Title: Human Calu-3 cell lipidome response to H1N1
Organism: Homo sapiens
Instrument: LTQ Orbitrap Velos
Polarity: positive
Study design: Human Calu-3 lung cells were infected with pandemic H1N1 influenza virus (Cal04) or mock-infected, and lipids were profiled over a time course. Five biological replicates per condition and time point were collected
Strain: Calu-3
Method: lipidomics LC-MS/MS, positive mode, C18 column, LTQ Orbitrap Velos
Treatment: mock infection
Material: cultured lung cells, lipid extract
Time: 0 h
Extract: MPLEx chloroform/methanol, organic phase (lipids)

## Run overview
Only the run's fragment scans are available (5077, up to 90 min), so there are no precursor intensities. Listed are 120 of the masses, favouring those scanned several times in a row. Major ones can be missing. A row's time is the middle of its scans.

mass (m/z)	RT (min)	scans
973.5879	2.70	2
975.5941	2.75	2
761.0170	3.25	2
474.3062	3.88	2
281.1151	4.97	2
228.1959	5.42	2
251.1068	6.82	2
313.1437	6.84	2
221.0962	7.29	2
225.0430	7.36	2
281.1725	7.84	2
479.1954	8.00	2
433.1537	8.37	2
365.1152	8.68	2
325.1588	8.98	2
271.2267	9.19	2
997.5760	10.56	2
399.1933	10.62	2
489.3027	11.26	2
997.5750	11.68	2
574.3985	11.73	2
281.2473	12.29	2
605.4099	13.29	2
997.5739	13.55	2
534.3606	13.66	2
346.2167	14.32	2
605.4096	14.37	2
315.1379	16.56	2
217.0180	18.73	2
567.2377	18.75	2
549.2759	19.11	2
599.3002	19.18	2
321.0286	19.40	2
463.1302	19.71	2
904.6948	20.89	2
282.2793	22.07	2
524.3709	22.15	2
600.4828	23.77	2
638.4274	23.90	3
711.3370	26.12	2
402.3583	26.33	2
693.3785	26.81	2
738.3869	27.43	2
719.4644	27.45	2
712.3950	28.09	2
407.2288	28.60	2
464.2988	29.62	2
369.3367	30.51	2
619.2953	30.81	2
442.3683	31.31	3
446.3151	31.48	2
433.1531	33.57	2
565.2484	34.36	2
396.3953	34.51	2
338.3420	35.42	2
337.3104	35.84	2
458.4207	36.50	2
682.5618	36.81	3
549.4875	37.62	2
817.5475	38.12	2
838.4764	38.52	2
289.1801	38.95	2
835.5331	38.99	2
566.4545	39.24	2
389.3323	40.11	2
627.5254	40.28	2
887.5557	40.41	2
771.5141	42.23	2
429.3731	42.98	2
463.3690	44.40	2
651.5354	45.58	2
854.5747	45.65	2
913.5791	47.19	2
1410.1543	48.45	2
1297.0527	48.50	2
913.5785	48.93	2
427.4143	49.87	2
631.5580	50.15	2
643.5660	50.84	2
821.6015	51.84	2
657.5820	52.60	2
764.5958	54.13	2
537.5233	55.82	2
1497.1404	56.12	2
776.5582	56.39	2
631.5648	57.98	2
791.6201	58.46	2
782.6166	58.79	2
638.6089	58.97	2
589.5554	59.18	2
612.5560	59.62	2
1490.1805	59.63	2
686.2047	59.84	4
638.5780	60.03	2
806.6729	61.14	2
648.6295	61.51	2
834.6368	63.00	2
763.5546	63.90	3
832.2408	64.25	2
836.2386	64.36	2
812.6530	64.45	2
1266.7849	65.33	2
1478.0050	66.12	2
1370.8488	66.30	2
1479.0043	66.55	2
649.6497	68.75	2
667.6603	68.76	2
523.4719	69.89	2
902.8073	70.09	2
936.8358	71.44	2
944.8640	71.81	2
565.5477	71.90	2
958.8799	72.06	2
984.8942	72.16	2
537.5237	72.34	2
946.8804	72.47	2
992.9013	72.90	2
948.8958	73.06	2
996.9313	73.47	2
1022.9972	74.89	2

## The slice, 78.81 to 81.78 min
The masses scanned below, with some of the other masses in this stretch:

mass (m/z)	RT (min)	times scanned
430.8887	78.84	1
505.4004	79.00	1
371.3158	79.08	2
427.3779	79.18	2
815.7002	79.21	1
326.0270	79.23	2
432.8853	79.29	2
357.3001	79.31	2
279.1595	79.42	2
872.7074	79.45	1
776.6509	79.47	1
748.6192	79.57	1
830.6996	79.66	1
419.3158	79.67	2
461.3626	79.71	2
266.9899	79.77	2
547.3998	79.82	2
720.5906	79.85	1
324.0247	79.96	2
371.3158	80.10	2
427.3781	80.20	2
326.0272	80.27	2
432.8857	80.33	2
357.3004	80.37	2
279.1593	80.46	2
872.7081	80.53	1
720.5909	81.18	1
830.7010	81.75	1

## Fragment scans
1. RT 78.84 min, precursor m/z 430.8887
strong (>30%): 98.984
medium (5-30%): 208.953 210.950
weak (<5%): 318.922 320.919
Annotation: Reads as inorganic or metal-containing ion. Confidence 0.80.

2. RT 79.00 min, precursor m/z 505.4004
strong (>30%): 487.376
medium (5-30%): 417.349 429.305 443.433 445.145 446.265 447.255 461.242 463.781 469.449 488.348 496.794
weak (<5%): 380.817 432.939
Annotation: Best ion formula, uncertain: C30H53N2O4+. A better scan would help confirm this. Some main peaks are unassigned, so the spectrum may be mixed.

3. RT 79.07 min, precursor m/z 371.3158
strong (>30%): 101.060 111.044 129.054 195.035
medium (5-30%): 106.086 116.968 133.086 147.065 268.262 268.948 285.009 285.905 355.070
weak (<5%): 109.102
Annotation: [M+H]+ of C22H42O4; best candidate, uncertain: Di(2-ethylhexyl) adipate, CCCCC(CC)COC(=O)CCCCC(=O)OCC(CC)CCCC. Confidence 0.65.
Fragment ions: 101.060 = C5H9O2+ | 109.102 = C8H13+ | 111.044 = C6H7O2+ | 129.054 = C6H9O3+ | 147.065 = C6H11O4+
Possible structures for C22H42O4 [M+H]+ (probability): Di(2-ethylhexyl) adipate, CCCCC(CC)COC(=O)CCCCC(=O)OCC(CC)CCCC 0.65 | Dioctyl adipate, CCCCCCCCOC(=O)CCCCC(=O)OCCCCCCCC 0.08 | 6-hexadecoxy-6-oxohexanoic acid, CCCCCCCCCCCCCCCCOC(=O)CCCCC(=O)O 0.03 | not listed 0.24

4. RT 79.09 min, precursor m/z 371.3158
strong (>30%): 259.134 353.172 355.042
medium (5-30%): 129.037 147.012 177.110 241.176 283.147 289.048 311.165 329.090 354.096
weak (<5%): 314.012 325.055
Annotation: The ion is C22H43O4+. A better scan would help confirm this. Some main peaks are unassigned, so the spectrum may be mixed.

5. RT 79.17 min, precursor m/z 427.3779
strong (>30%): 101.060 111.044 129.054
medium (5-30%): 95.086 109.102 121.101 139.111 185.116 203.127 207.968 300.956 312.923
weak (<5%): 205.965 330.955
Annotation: C26H51O4+; most likely C26H50O4 as [M+H]+. No structure assigned. Confidence 0.95.
Fragment ions: 95.086 = C7H11+ | 101.060 = C5H9O2+ | 109.102 = C8H13+ | 111.044 = C6H7O2+ | 121.101 = C9H13+ | 129.054 = C6H9O3+ | 139.111 = C9H15O+ | 185.116 = C10H17O3+ | 203.127 = C10H19O4+
Possible structures for C26H50O4 [M+H]+ (probability): bis(8-methylnonyl) hexanedioate, CC(C)CCCCCCCOC(=O)CCCCC(=O)OCCCCCCCC(C)C 0.21 | didecyl hexanedioate, CCCCCCCCCCOC(=O)CCCCC(=O)OCCCCCCCCCC 0.08 | bis(5-methyl-2-propan-2-ylhexyl) hexanedioate, CC(C)CCC(COC(=O)CCCCC(=O)OCC(CCC(C)C)C(C)C)C(C)C 0.03 | not listed 0.68

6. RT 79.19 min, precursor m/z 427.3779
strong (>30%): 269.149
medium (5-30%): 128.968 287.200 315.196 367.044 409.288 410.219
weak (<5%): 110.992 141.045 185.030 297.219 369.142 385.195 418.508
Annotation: The ion is C26H51O4+. A better scan would help confirm this. Some main peaks are unassigned, so the spectrum may be mixed.

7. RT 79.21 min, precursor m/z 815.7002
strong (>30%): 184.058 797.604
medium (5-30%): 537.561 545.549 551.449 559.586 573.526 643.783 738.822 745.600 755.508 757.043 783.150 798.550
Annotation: Best ion formula, uncertain: C47H96N2O6P+.

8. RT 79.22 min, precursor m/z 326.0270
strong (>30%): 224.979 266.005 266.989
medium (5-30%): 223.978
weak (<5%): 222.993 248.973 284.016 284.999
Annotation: Neutral losses: C2H4O2 to 266.005. Ranked ion formulas (unconfirmed): C12H12N3O4S2+, score 0.14.

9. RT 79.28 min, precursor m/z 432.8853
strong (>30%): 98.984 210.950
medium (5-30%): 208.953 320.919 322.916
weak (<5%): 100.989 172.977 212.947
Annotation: Reads as inorganic or metal-containing ion. Confidence 0.80.

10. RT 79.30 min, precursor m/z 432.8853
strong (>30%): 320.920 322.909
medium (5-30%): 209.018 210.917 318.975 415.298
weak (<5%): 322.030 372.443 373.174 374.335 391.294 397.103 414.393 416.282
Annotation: Reads as inorganic or metal-containing ion. Confidence 0.80.

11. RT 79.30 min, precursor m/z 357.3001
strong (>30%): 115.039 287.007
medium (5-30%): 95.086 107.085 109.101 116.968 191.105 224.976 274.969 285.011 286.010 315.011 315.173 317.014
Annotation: C21H41O4+; most likely C21H40O4 as [M+H]+. No structure assigned. Confidence 0.78.
Fragment ions: 95.086 = C7H11+ | 107.085 = C8H11+ | 109.101 = C8H13+ | 115.039 = C5H7O3+
Possible structures for C21H40O4 [M+H]+ (probability): 5-hexadecoxy-5-oxopentanoic acid, CCCCCCCCCCCCCCCCOC(=O)CCCC(=O)O 0.13 | bis(2-ethylhexyl) pentanedioate, CCCCC(CC)COC(=O)CCCC(=O)OCC(CC)CCCC 0.07 | not listed 0.80

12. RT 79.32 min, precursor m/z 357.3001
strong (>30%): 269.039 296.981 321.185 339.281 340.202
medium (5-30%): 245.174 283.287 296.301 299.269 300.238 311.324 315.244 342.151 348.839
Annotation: Best ion formula, uncertain: C21H41O4+. Some main peaks are unassigned, so the spectrum may be mixed.

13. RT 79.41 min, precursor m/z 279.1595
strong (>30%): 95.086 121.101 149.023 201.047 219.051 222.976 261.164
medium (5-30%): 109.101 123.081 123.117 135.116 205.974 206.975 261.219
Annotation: The ion is C16H23O4+.

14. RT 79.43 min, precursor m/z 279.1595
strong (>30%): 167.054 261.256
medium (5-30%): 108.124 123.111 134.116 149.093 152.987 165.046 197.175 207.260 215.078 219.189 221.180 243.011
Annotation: The ion is C16H23O4+. A better scan would help confirm this. Some main peaks are unassigned, so the spectrum may be mixed.

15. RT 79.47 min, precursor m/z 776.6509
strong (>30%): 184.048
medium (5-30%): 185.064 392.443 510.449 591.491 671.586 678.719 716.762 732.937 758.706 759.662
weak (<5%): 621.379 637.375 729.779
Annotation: Best ion formula, uncertain: C44H91NO7P+. A better scan would help confirm this.

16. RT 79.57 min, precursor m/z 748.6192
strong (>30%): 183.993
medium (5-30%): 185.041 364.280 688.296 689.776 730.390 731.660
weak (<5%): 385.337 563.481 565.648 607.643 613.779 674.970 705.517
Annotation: Best ion formula, uncertain: C42H87NO7P+. A better scan would help confirm this.

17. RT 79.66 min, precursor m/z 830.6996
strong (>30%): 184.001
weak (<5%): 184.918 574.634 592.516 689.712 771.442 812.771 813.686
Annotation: Tentatively the lipid PC O-40:1 (C48H96NO7P, [M+H]+). Confidence 0.55.
Fragment ions: 184.001 = C3H7NO6P+

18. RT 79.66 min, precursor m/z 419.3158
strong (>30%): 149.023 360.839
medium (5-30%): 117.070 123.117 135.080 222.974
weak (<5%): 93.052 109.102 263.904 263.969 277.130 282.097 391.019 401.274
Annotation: C26H43O4+; most likely C26H42O4 as [M+H]+. No structure assigned. Confidence 0.83.
Fragment ions: 109.102 = C8H13+ | 117.070 = C9H9+ | 123.117 = C9H15+ | 135.080 = C9H11O+ | 149.023 = C8H5O3+

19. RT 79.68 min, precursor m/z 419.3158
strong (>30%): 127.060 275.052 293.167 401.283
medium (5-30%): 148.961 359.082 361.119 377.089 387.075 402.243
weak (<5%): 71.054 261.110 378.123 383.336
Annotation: Best ion formula, uncertain: C26H43O4+. A better scan would help confirm this. Some main peaks are unassigned, so the spectrum may be mixed.

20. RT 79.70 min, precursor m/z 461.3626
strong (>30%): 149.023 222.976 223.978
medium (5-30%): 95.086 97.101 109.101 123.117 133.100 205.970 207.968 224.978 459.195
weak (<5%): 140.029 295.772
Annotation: Low-mass fragments fit 123.117 C9H15+, 109.101 C8H13+, 97.101 C7H13+, 95.086 C7H11+.

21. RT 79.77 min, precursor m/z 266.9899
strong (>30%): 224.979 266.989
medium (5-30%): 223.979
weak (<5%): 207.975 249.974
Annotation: Reads as inorganic or metal-containing ion. Confidence 0.80.

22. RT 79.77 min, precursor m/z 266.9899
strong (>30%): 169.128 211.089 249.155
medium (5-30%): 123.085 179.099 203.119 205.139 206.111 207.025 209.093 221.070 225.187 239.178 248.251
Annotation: Reads as inorganic or metal-containing ion. A better scan would help confirm this. Confidence 0.78.

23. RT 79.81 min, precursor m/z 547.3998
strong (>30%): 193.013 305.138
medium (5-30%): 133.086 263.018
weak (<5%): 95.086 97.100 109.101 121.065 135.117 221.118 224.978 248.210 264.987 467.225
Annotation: C33H55O6+; most likely C33H54O6 as [M+H]+. No structure assigned. Confidence 0.96.
Fragment ions: 193.013 = C9H5O5+ | 305.138 = C17H21O5+
Possible structures for C33H54O6 [M+H]+ (probability): Tris(2-ethylhexyl)trimellitate, CCCCC(CC)COC(=O)c1ccc(C(=O)OCC(CC)CCCC)c(C(=O)OCC(CC)CCCC)c1 0.25 | trioctyl benzene-1,2,4-tricarboxylate, CCCCCCCCOC(=O)c1ccc(C(=O)OCCCCCCCC)c(C(=O)OCCCCCCCC)c1 0.19 | tris(6-methylheptyl) benzene-1,2,4-tricarboxylate, CC(C)CCCCCOC(=O)c1ccc(C(=O)OCCCCCC(C)C)c(C(=O)OCCCCCC(C)C)c1 0.05 | not listed 0.51

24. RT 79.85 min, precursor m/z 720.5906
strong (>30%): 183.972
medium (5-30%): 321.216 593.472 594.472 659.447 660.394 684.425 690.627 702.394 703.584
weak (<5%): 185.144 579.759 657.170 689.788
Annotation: Best ion formula, uncertain: C40H83NO7P+. A better scan would help confirm this.

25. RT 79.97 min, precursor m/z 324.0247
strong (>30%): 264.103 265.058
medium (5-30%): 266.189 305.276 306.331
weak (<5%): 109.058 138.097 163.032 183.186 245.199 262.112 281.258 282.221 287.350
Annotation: Reads as inorganic or metal-containing ion. A better scan would help confirm this. Confidence 0.78.

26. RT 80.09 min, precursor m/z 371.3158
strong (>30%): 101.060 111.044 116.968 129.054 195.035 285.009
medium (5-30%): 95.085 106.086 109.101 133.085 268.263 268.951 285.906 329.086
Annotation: [M+H]+ of C22H42O4; a weak lead is Di(2-ethylhexyl) adipate, CCCCC(CC)COC(=O)CCCCC(=O)OCC(CC)CCCC or something close to it. Confidence 0.68. Likely class: Fatty Acyls.
Fragment ions: 95.085 = C7H11+ | 101.060 = C5H9O2+ | 109.101 = C8H13+ | 111.044 = C6H7O2+ | 129.054 = C6H9O3+
Possible structures for C22H42O4 [M+H]+ (probability): Di(2-ethylhexyl) adipate, CCCCC(CC)COC(=O)CCCCC(=O)OCC(CC)CCCC 0.38 | Dioctyl adipate, CCCCCCCCOC(=O)CCCCC(=O)OCCCCCCCC 0.05 | not listed 0.57

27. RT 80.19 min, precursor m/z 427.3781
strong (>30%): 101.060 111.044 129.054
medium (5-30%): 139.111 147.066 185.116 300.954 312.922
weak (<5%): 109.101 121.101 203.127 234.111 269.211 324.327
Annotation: C26H51O4+; most likely C26H50O4 as [M+H]+. No structure assigned. Confidence 0.97. Likely class: Fatty Acyls.
Fragment ions: 101.060 = C5H9O2+ | 111.044 = C6H7O2+ | 121.101 = C9H13+ | 129.054 = C6H9O3+ | 139.111 = C9H15O+ | 147.066 = C6H11O4+ | 185.116 = C10H17O3+ | 269.211 = C16H29O3+
Possible structures for C26H50O4 [M+H]+ (probability): bis(8-methylnonyl) hexanedioate, CC(C)CCCCCCCOC(=O)CCCCC(=O)OCCCCCCCC(C)C 0.21 | didecyl hexanedioate, CCCCCCCCCCOC(=O)CCCCC(=O)OCCCCCCCCCC 0.08 | bis(5-methyl-2-propan-2-ylhexyl) hexanedioate, CC(C)CCC(COC(=O)CCCCC(=O)OCC(CCC(C)C)C(C)C)C(C)C 0.03 | not listed 0.68

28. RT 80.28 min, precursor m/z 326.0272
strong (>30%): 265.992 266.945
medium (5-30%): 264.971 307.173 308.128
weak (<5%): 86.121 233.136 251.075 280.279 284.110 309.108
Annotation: Reads as inorganic or metal-containing ion. A better scan would help confirm this. Confidence 0.78.

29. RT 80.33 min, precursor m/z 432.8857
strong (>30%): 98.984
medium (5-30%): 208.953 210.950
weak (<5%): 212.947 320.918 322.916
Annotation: Reads as inorganic or metal-containing ion. Confidence 0.80.

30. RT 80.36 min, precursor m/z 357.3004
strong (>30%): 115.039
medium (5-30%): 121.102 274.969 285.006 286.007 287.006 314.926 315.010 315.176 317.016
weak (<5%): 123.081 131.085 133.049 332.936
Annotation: C21H41O4+; most likely C21H40O4 as [M+H]+. No structure assigned. Confidence 0.79.
Fragment ions: 115.039 = C5H7O3+ | 121.102 = C9H13+ | 123.081 = C8H11O+ | 131.085 = C10H11+ | 133.049 = C5H9O4+
Possible structures for C21H40O4 [M+H]+ (probability): 5-hexadecoxy-5-oxopentanoic acid, CCCCCCCCCCCCCCCCOC(=O)CCCC(=O)O 0.13 | bis(2-ethylhexyl) pentanedioate, CCCCC(CC)COC(=O)CCCC(=O)OCC(CC)CCCC 0.07 | not listed 0.80

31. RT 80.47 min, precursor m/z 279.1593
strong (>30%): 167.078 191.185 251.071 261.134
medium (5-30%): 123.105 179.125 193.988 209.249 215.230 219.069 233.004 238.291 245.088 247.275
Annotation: The ion is C16H23O4+. A better scan would help confirm this.

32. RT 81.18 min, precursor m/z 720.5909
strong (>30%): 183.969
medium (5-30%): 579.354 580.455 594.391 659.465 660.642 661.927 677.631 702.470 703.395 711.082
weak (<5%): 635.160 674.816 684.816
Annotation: Best ion formula, uncertain: C40H83NO7P+.

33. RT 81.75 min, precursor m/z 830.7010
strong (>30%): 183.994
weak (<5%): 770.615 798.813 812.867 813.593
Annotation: Best ion formula, uncertain: C48H97NO7P+. A better scan would help confirm this.

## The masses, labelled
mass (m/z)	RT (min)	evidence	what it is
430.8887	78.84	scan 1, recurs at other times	probably an inorganic or metal-containing ion (perhaps background, or a peak's tail)
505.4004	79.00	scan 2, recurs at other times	tentatively C30H53N2O4+ (the spectrum may be mixed) (perhaps background, or a peak's tail)
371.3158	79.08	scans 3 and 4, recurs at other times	tentatively Di(2-ethylhexyl) adipate, C22H42O4 [M+H]+, usually a lab contaminant (perhaps background, or a peak's tail)
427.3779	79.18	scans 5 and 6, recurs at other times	probably C26H50O4 [M+H]+ (perhaps background, or a peak's tail)
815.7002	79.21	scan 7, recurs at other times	tentatively C47H96N2O6P+ (perhaps background, or a peak's tail)
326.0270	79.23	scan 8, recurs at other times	unassigned (perhaps background, or a peak's tail)
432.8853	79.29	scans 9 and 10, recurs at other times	probably an inorganic or metal-containing ion (perhaps background, or a peak's tail)
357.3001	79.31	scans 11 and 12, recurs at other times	probably C21H40O4 [M+H]+ (perhaps background, or a peak's tail)
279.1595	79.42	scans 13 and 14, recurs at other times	probably C16H23O4+ (perhaps background, or a peak's tail)
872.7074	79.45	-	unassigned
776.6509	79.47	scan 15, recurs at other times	tentatively C44H91NO7P+ (perhaps background, or a peak's tail)
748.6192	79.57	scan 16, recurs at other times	tentatively C42H87NO7P+ (perhaps background, or a peak's tail)
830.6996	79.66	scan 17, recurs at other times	tentatively PC O-40:1, C48H96NO7P [M+H]+ (perhaps background, or a peak's tail)
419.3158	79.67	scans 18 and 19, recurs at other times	probably C26H42O4 [M+H]+ (perhaps background, or a peak's tail)
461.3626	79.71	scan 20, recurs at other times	unassigned (perhaps background, or a peak's tail)
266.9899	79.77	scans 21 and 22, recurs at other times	probably an inorganic or metal-containing ion (perhaps background, or a peak's tail)
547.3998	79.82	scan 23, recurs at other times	probably C33H54O6 [M+H]+ (perhaps background, or a peak's tail)
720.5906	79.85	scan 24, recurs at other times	tentatively C40H83NO7P+ (perhaps background, or a peak's tail)
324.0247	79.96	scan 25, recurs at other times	probably an inorganic or metal-containing ion (perhaps background, or a peak's tail)
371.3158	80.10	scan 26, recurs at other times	tentatively Di(2-ethylhexyl) adipate or an isomer, C22H42O4 [M+H]+, usually a lab contaminant (perhaps background, or a peak's tail)
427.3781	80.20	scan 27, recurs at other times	probably C26H50O4 [M+H]+ (perhaps background, or a peak's tail)
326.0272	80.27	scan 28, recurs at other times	probably an inorganic or metal-containing ion (perhaps background, or a peak's tail)
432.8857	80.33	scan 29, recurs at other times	probably an inorganic or metal-containing ion (perhaps background, or a peak's tail)
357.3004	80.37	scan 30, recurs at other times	probably C21H40O4 [M+H]+ (perhaps background, or a peak's tail)
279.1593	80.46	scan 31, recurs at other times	probably C16H23O4+ (perhaps background, or a peak's tail)
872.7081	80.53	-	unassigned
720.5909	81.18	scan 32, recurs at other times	tentatively C40H83NO7P+ (perhaps background, or a peak's tail)
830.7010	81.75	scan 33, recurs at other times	tentatively C48H97NO7P+ (perhaps background, or a peak's tail)